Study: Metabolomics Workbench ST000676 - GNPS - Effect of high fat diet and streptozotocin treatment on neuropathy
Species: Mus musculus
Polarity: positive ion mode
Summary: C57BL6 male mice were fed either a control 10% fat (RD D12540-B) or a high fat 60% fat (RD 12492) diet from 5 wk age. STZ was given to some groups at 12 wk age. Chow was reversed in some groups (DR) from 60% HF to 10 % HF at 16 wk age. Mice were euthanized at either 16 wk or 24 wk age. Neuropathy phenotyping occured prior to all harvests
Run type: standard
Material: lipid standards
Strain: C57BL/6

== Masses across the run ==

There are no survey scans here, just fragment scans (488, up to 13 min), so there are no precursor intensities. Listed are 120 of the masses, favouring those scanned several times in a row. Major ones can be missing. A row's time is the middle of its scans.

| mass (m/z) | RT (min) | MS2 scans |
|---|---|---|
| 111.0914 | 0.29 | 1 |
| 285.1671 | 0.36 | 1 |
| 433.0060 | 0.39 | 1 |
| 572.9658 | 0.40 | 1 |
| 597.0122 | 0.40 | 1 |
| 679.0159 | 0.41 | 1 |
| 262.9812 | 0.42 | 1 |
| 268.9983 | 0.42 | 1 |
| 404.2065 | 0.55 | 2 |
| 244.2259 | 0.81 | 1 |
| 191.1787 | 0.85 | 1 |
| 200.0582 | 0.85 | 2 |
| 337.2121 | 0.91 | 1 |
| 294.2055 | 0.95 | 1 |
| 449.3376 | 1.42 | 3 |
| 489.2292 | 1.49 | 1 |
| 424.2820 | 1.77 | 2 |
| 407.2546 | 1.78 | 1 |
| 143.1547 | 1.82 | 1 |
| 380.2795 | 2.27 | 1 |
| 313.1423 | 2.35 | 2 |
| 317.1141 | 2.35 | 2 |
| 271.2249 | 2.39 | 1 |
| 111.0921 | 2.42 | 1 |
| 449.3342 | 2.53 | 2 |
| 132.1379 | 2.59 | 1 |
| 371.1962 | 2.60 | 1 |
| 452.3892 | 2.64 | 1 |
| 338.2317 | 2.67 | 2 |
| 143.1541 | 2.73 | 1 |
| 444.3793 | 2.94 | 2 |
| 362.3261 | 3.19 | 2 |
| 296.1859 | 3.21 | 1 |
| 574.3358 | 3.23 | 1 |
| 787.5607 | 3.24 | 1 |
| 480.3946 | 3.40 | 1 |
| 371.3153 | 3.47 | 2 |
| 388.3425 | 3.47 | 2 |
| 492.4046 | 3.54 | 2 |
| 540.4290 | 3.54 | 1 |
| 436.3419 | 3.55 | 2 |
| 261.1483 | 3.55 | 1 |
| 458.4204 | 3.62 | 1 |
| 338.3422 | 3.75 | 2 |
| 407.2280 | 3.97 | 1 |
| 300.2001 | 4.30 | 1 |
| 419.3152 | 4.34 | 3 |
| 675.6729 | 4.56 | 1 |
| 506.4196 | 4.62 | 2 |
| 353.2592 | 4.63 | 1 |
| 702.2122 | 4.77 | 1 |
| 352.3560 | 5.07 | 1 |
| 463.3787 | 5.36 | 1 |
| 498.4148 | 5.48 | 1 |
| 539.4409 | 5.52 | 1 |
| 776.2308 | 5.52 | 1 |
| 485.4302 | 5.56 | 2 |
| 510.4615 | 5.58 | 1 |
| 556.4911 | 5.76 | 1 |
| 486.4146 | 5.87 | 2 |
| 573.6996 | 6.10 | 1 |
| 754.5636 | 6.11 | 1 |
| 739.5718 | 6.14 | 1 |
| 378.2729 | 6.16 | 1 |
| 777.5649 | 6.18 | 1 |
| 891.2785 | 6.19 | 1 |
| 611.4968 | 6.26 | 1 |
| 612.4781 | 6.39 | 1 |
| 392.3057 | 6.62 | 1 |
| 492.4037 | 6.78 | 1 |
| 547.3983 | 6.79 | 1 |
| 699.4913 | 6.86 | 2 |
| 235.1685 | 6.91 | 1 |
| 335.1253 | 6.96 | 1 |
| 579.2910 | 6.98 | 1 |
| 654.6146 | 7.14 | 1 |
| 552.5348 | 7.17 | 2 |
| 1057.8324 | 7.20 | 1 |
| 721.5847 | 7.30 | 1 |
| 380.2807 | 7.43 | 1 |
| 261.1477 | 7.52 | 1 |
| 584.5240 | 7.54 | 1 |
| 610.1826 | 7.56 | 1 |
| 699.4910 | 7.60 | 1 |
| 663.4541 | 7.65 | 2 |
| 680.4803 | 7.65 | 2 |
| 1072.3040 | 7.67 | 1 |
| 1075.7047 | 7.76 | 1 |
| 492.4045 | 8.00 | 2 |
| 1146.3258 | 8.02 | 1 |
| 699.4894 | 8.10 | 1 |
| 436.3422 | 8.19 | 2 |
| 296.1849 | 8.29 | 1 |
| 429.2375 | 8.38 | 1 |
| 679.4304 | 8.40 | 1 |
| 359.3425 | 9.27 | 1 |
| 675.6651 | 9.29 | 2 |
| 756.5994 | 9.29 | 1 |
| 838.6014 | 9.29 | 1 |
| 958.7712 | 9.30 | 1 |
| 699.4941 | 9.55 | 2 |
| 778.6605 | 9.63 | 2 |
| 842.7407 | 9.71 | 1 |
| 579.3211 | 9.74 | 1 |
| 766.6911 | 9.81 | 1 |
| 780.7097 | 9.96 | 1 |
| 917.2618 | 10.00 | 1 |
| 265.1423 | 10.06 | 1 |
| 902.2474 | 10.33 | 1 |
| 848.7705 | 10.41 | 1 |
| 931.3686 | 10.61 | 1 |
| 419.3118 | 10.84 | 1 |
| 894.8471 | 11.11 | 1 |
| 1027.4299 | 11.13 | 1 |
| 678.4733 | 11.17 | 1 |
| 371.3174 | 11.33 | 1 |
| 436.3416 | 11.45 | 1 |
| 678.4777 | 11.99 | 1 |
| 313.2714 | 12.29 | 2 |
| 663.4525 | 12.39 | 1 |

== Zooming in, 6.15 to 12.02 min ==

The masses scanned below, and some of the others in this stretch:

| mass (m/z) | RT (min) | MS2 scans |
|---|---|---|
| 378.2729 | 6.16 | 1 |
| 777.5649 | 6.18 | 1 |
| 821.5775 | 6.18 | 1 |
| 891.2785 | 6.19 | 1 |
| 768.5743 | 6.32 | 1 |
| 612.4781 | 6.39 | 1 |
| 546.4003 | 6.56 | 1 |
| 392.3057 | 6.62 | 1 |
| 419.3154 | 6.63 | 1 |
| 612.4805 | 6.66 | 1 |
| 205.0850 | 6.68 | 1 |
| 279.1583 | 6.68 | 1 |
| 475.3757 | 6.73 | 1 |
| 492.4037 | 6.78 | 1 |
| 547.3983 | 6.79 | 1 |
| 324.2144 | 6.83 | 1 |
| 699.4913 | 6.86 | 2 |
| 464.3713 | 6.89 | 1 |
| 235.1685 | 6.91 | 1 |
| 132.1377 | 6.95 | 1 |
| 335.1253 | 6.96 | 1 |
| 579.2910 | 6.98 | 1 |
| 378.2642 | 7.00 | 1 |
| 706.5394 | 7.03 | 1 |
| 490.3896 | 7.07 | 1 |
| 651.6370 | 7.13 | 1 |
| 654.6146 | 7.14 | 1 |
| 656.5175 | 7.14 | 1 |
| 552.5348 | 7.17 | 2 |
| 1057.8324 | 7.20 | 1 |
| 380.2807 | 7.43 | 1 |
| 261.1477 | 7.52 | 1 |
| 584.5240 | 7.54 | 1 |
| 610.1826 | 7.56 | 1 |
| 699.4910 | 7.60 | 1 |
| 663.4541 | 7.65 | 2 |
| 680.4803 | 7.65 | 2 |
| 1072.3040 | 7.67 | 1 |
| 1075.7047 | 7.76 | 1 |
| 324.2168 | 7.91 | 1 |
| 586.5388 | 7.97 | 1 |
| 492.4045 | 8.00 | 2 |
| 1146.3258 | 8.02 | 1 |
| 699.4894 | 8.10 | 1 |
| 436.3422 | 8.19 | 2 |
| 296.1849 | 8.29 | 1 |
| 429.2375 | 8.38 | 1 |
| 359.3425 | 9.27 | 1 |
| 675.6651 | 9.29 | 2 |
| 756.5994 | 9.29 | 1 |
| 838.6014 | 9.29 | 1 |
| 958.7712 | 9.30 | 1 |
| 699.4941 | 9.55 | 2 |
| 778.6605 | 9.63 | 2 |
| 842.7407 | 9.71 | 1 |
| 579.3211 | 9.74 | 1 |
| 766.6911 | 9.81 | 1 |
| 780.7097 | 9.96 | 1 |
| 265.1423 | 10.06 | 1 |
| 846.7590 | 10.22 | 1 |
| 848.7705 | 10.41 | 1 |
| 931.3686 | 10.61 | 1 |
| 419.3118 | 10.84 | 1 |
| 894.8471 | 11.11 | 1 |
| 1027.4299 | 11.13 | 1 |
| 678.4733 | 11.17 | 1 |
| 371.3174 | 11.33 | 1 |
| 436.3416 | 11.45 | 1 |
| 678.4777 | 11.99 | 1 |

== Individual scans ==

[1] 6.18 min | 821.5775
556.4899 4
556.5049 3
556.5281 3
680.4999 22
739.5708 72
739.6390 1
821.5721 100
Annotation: A weak lead: PC 38:7, C46H78NO8P, [M+NH4]+. A better scan would help confirm this. Estimated probability 0.63.

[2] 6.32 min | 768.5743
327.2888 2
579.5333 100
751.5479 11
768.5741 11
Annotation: Ion C40H83NO10P+, likely [M+NH4]+ of C40H79O10P; structure open. Estimated probability 0.98. Likely class: Glycerophospholipids.

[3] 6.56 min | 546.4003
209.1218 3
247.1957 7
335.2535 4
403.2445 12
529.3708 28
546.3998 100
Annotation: Ion C29H56NO8+, likely [M+NH4]+ of C29H52O8; structure open. A better scan would help confirm this. Estimated probability 0.90.
Candidates for C29H52O8 [M+NH4]+, with the chance of each: 25% CCCCCCC(C)(C)c1ccc(OCCOCCOCCOCCOCCOCCOCCO)cc1; 12% CCCCCCCCCc1ccc(OCCOCCOCCOCCOCCOCCOCCO)cc1; 4% CCC(C)CCC(CC)c1ccc(OCCOCCOCCOCCOCCOCCOCCO)cc1; 3% CC(C)CCCCCCc1ccc(OCCOCCOCCOCCOCCOCCOCCO)cc1; 56% other

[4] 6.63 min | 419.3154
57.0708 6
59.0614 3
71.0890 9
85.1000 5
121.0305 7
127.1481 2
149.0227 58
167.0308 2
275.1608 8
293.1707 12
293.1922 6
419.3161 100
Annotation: Peaks explained: 275.1608 C17H23O3+, 149.0227 C8H5O3+, 85.1000 C6H13+, 57.0708 C4H9+. Likely Diisononyl phthalate, CC(C)CCCCCCOC(=O)c1ccccc1C(=O)OCCCCCCC(C)C or a close isomer (C26H42O4, [M+H]+). Estimated probability 0.76. Likely class: Benzene and substituted derivatives.

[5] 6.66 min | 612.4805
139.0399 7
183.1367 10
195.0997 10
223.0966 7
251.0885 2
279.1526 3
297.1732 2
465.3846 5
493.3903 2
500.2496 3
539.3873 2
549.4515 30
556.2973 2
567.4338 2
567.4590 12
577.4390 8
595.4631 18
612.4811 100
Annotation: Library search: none. No confident formula. Losses from the precursor: H2O + NH3 to 577.4390, CH3NO to 567.4590.

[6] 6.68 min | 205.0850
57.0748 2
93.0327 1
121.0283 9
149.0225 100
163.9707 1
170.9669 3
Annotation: Likely Monobutyl phthalate, CCCCOC(=O)c1ccccc1C(=O)O or a close isomer (C12H14O4, [M+H-H2O]+). Estimated probability 0.86. Likely class: Benzene and substituted derivatives.
Candidates for C12H14O4 [M+H-H2O]+, with the chance of each: 41% Monobutyl phthalate, CCCCOC(=O)c1ccccc1C(=O)O; 59% other

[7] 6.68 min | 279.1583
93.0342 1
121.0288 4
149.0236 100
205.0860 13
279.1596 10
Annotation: Assigned ions: 205.0860 C12H13O3+, 149.0236 C8H5O3+. Ion C16H23O4+, likely [M+H]+ of C16H22O4; structure open. Estimated probability 0.90. Likely class: Benzene and substituted derivatives.
Candidates for C16H22O4 [M+H]+, with the chance of each: 32% Dibutyl phthalate, CCCCOC(=O)c1ccccc1C(=O)OCCCC; 9% Butyl isobutyl phthalate, CCCCOC(=O)c1ccccc1C(=O)OCC(C)C; 8% Octyl hydrogen phthalate, CCCCCCCCOC(=O)c1ccccc1C(=O)O; 8% Diisobutyl phthalate, CC(C)COC(=O)c1ccccc1C(=O)OCC(C)C; 3% 1-O-ethyl 2-O-(2-ethylbutyl) benzene-1,2-dicarboxylate, CCOC(=O)c1ccccc1C(=O)OCC(CC)CC (in silico); 40% other

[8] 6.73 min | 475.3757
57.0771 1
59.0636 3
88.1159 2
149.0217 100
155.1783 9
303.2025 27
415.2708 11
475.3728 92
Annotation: Tentative composition C30H51O4+. A better scan would help confirm this. Estimated probability 0.83.

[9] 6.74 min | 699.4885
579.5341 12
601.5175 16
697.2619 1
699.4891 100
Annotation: Ion C37H73NaO8P+, likely [M+Na]+ of C37H73O8P; structure open. Estimated probability 0.73. Likely class: Glycerophospholipids. A better scan would help confirm this.

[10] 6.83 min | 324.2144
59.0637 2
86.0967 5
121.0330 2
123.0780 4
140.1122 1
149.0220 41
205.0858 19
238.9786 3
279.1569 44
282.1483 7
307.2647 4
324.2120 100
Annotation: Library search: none. No confident formula. Losses from the precursor: C2H7N to 279.1569. Fragments with one fitting formula: 86.0967 C5H12N+.

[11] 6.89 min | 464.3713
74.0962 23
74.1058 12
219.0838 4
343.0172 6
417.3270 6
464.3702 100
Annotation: Tentative composition C28H50NO4+. A better scan would help confirm this.

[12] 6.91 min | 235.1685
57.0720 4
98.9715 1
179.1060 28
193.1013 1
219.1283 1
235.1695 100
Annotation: Ion C15H23O2+, likely [M+H]+ of C15H22O2; structure open. Estimated probability 0.87.
Candidates for C15H22O2 [M+H]+, with the chance of each: 27% 3,5-Ditert-butyl-4-hydroxybenzaldehyde, CC(C)(C)c1cc(C=O)cc(C(C)(C)C)c1O; 5% butyl 4-tert-butylbenzoate, CCCCOC(=O)c1ccc(C(C)(C)C)cc1; 68% other

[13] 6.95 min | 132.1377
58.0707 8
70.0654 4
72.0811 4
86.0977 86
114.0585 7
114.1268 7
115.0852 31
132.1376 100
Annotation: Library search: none. No confident formula. Fragments with one fitting formula: 114.1268 C7H16N+.

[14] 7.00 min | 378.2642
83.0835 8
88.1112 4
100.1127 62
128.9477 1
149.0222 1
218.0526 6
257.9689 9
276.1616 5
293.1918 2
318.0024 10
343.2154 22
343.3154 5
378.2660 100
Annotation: Ion C22H36NO4+, likely [M+H]+ of C22H35NO4; structure open. Estimated probability 0.77. Likely class: Benzene and substituted derivatives.

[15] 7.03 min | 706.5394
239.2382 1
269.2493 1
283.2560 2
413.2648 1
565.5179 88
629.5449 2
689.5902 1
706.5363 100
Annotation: [M+H]+ of PE 33:0, C38H76NO8P (rule-based lipid annotation).

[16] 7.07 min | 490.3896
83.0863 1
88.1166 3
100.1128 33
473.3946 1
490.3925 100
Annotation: Tentative composition C30H52NO4+. Estimated probability 0.87.

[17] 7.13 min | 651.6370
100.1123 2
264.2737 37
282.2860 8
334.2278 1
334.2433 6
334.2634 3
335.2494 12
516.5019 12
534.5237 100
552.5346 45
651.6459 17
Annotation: Reads as inorganic or metal-containing ion. Estimated probability 0.80.

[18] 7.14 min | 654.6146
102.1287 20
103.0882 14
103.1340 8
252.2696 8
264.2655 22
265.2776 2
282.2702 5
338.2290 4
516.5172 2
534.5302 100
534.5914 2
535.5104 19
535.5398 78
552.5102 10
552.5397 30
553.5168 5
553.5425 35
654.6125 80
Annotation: Reads as inorganic or metal-containing ion. Estimated probability 0.80.

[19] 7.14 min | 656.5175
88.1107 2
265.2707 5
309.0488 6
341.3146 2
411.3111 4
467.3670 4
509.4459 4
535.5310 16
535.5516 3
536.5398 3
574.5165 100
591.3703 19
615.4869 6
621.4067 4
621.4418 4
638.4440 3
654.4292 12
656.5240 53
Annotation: Tentative composition C41H70NO5+. A better scan would help confirm this. Estimated probability 0.69.

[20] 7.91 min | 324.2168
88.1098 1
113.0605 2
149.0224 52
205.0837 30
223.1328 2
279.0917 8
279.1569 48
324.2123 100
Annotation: Composition C18H30NO4+; not identified further. Estimated probability 0.98.

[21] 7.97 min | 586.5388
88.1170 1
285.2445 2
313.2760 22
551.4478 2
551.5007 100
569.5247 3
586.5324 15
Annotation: Composition C35H72NO5+; not identified further. Estimated probability 1.00. Likely class: Glycerolipids.

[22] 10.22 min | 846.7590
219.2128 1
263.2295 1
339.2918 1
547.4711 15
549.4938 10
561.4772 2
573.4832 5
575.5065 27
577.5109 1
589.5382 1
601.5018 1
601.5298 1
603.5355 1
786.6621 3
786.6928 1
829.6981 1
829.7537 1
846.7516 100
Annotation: Ion C53H100NO6+, likely [M+NH4]+ of C53H96O6; structure open. Estimated probability 0.95. Likely class: Glycerolipids.

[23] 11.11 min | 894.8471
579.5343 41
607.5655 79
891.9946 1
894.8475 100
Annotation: Assigned ions: 607.5655 C39H75O4+, 579.5343 C37H71O4+. Ion C56H112NO6+, likely [M+NH4]+ of C56H108O6; structure open. Estimated probability 0.99. Likely class: Glycerolipids.

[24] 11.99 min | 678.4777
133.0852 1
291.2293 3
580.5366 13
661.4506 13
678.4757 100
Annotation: Fragments: 661.4506 C35H65O11+, 291.2293 C19H31O2+, 133.0852 C6H13O3+. Ion C35H68NO11+, likely [M+NH4]+ of C35H64O11; structure open. Estimated probability 0.98.
Candidates for C35H64O11 [M+NH4]+, with the chance of each: 30% CCCCCCCCCc1ccc(OCCOCCOCCOCCOCCOCCOCCOCCOCCOCCO)cc1; 7% CCCCCCCCCc1ccccc1OCCOCCOCCOCCOCCOCCOCCOCCOCCOCCO; 7% CCC(C)CCC(CC)c1ccc(OCCOCCOCCOCCOCCOCCOCCOCCOCCOCCO)cc1; 6% CC(C)CCCCCCc1ccc(OCCOCCOCCOCCOCCOCCOCCOCCOCCOCCO)cc1; 6% CCCCCCC(C)(C)c1ccc(OCCOCCOCCOCCOCCOCCOCCOCCOCCOCCO)cc1; 44% other

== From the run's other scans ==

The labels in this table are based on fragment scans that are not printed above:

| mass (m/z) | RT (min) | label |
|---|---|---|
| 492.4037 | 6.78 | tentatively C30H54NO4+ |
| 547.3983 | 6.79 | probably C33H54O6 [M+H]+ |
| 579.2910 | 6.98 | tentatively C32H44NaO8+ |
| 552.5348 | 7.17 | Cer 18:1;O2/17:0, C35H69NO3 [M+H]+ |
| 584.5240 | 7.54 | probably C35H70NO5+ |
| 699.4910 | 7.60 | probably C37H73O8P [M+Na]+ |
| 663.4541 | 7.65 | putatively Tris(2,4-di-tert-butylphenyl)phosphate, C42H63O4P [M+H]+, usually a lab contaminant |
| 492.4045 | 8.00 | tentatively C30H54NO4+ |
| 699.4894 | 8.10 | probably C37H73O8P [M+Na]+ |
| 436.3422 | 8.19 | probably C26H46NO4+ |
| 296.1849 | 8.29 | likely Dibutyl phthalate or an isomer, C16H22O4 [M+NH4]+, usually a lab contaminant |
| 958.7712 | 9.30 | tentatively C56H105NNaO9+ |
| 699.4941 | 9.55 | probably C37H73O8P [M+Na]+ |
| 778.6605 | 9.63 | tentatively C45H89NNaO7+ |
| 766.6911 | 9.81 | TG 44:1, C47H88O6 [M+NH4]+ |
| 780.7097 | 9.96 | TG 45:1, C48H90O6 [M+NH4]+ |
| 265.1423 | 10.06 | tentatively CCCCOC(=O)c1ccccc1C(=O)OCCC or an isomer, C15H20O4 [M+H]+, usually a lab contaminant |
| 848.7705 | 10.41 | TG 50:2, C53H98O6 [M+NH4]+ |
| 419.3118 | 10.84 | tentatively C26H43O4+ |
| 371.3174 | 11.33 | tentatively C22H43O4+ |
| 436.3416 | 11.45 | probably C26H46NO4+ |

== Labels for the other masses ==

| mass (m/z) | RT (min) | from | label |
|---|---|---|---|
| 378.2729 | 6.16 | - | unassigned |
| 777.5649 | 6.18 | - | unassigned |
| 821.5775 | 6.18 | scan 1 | tentatively PC 38:7, C46H78NO8P [M+NH4]+ |
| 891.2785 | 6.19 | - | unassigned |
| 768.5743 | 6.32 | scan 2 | probably C40H79O10P [M+NH4]+ |
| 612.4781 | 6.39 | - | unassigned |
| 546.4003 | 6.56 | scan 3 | probably C29H52O8 [M+NH4]+ |
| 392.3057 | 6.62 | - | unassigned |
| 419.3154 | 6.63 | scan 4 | likely Diisononyl phthalate or an isomer, C26H42O4 [M+H]+, usually a lab contaminant |
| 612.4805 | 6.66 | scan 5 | unassigned |
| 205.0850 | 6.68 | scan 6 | likely Monobutyl phthalate or an isomer, C12H14O4 [M+H-H2O]+, usually a lab contaminant |
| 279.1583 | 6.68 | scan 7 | probably C16H22O4 [M+H]+ |
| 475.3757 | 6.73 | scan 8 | tentatively C30H51O4+ |
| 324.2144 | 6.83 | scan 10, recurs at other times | unassigned (perhaps background, or a peak's tail) |
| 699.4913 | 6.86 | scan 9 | probably C37H73O8P [M+Na]+ |
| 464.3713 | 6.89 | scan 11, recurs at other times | tentatively C28H50NO4+ (perhaps background, or a peak's tail) |
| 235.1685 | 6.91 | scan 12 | probably C15H22O2 [M+H]+ |
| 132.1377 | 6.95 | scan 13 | unassigned |
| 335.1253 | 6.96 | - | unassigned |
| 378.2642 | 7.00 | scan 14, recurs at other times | probably C22H35NO4 [M+H]+ (perhaps background, or a peak's tail) |
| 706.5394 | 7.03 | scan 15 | PE 33:0, C38H76NO8P [M+H]+ |
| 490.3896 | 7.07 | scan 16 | tentatively C30H52NO4+ |
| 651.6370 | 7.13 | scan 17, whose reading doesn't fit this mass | unassigned |
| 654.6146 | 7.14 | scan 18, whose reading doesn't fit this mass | unassigned |
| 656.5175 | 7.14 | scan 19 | tentatively C41H70NO5+ |
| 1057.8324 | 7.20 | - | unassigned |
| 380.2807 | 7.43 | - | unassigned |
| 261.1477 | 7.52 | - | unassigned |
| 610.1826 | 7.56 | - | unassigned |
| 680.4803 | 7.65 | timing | probably [M+NH4]+ of the molecule that gives 663.4541 (putatively Tris(2,4-di-tert-butylphenyl)phosphate), usually a lab contaminant |
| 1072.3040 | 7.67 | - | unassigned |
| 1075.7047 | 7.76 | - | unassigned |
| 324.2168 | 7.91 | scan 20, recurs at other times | C18H30NO4+ (perhaps background, or a peak's tail) |
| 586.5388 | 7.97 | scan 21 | C35H72NO5+ |
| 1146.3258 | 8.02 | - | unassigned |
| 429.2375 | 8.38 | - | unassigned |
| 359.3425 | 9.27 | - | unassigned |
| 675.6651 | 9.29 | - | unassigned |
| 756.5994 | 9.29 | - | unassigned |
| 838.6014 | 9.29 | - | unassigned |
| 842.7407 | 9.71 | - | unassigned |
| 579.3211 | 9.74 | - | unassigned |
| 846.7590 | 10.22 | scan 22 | probably C53H96O6 [M+NH4]+ |
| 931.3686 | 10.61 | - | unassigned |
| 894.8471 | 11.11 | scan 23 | probably C56H108O6 [M+NH4]+ |
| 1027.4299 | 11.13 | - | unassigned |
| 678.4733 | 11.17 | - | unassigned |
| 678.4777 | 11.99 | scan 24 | probably C35H64O11 [M+NH4]+ |

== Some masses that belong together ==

- At 7.65 min, 2 masses probably come from one molecule, putatively Tris(2,4-di-tert-butylphenyl)phosphate (C42H63O4P), usually a lab contaminant: 663.4541 [M+H]+ and 680.4803 [M+NH4]+.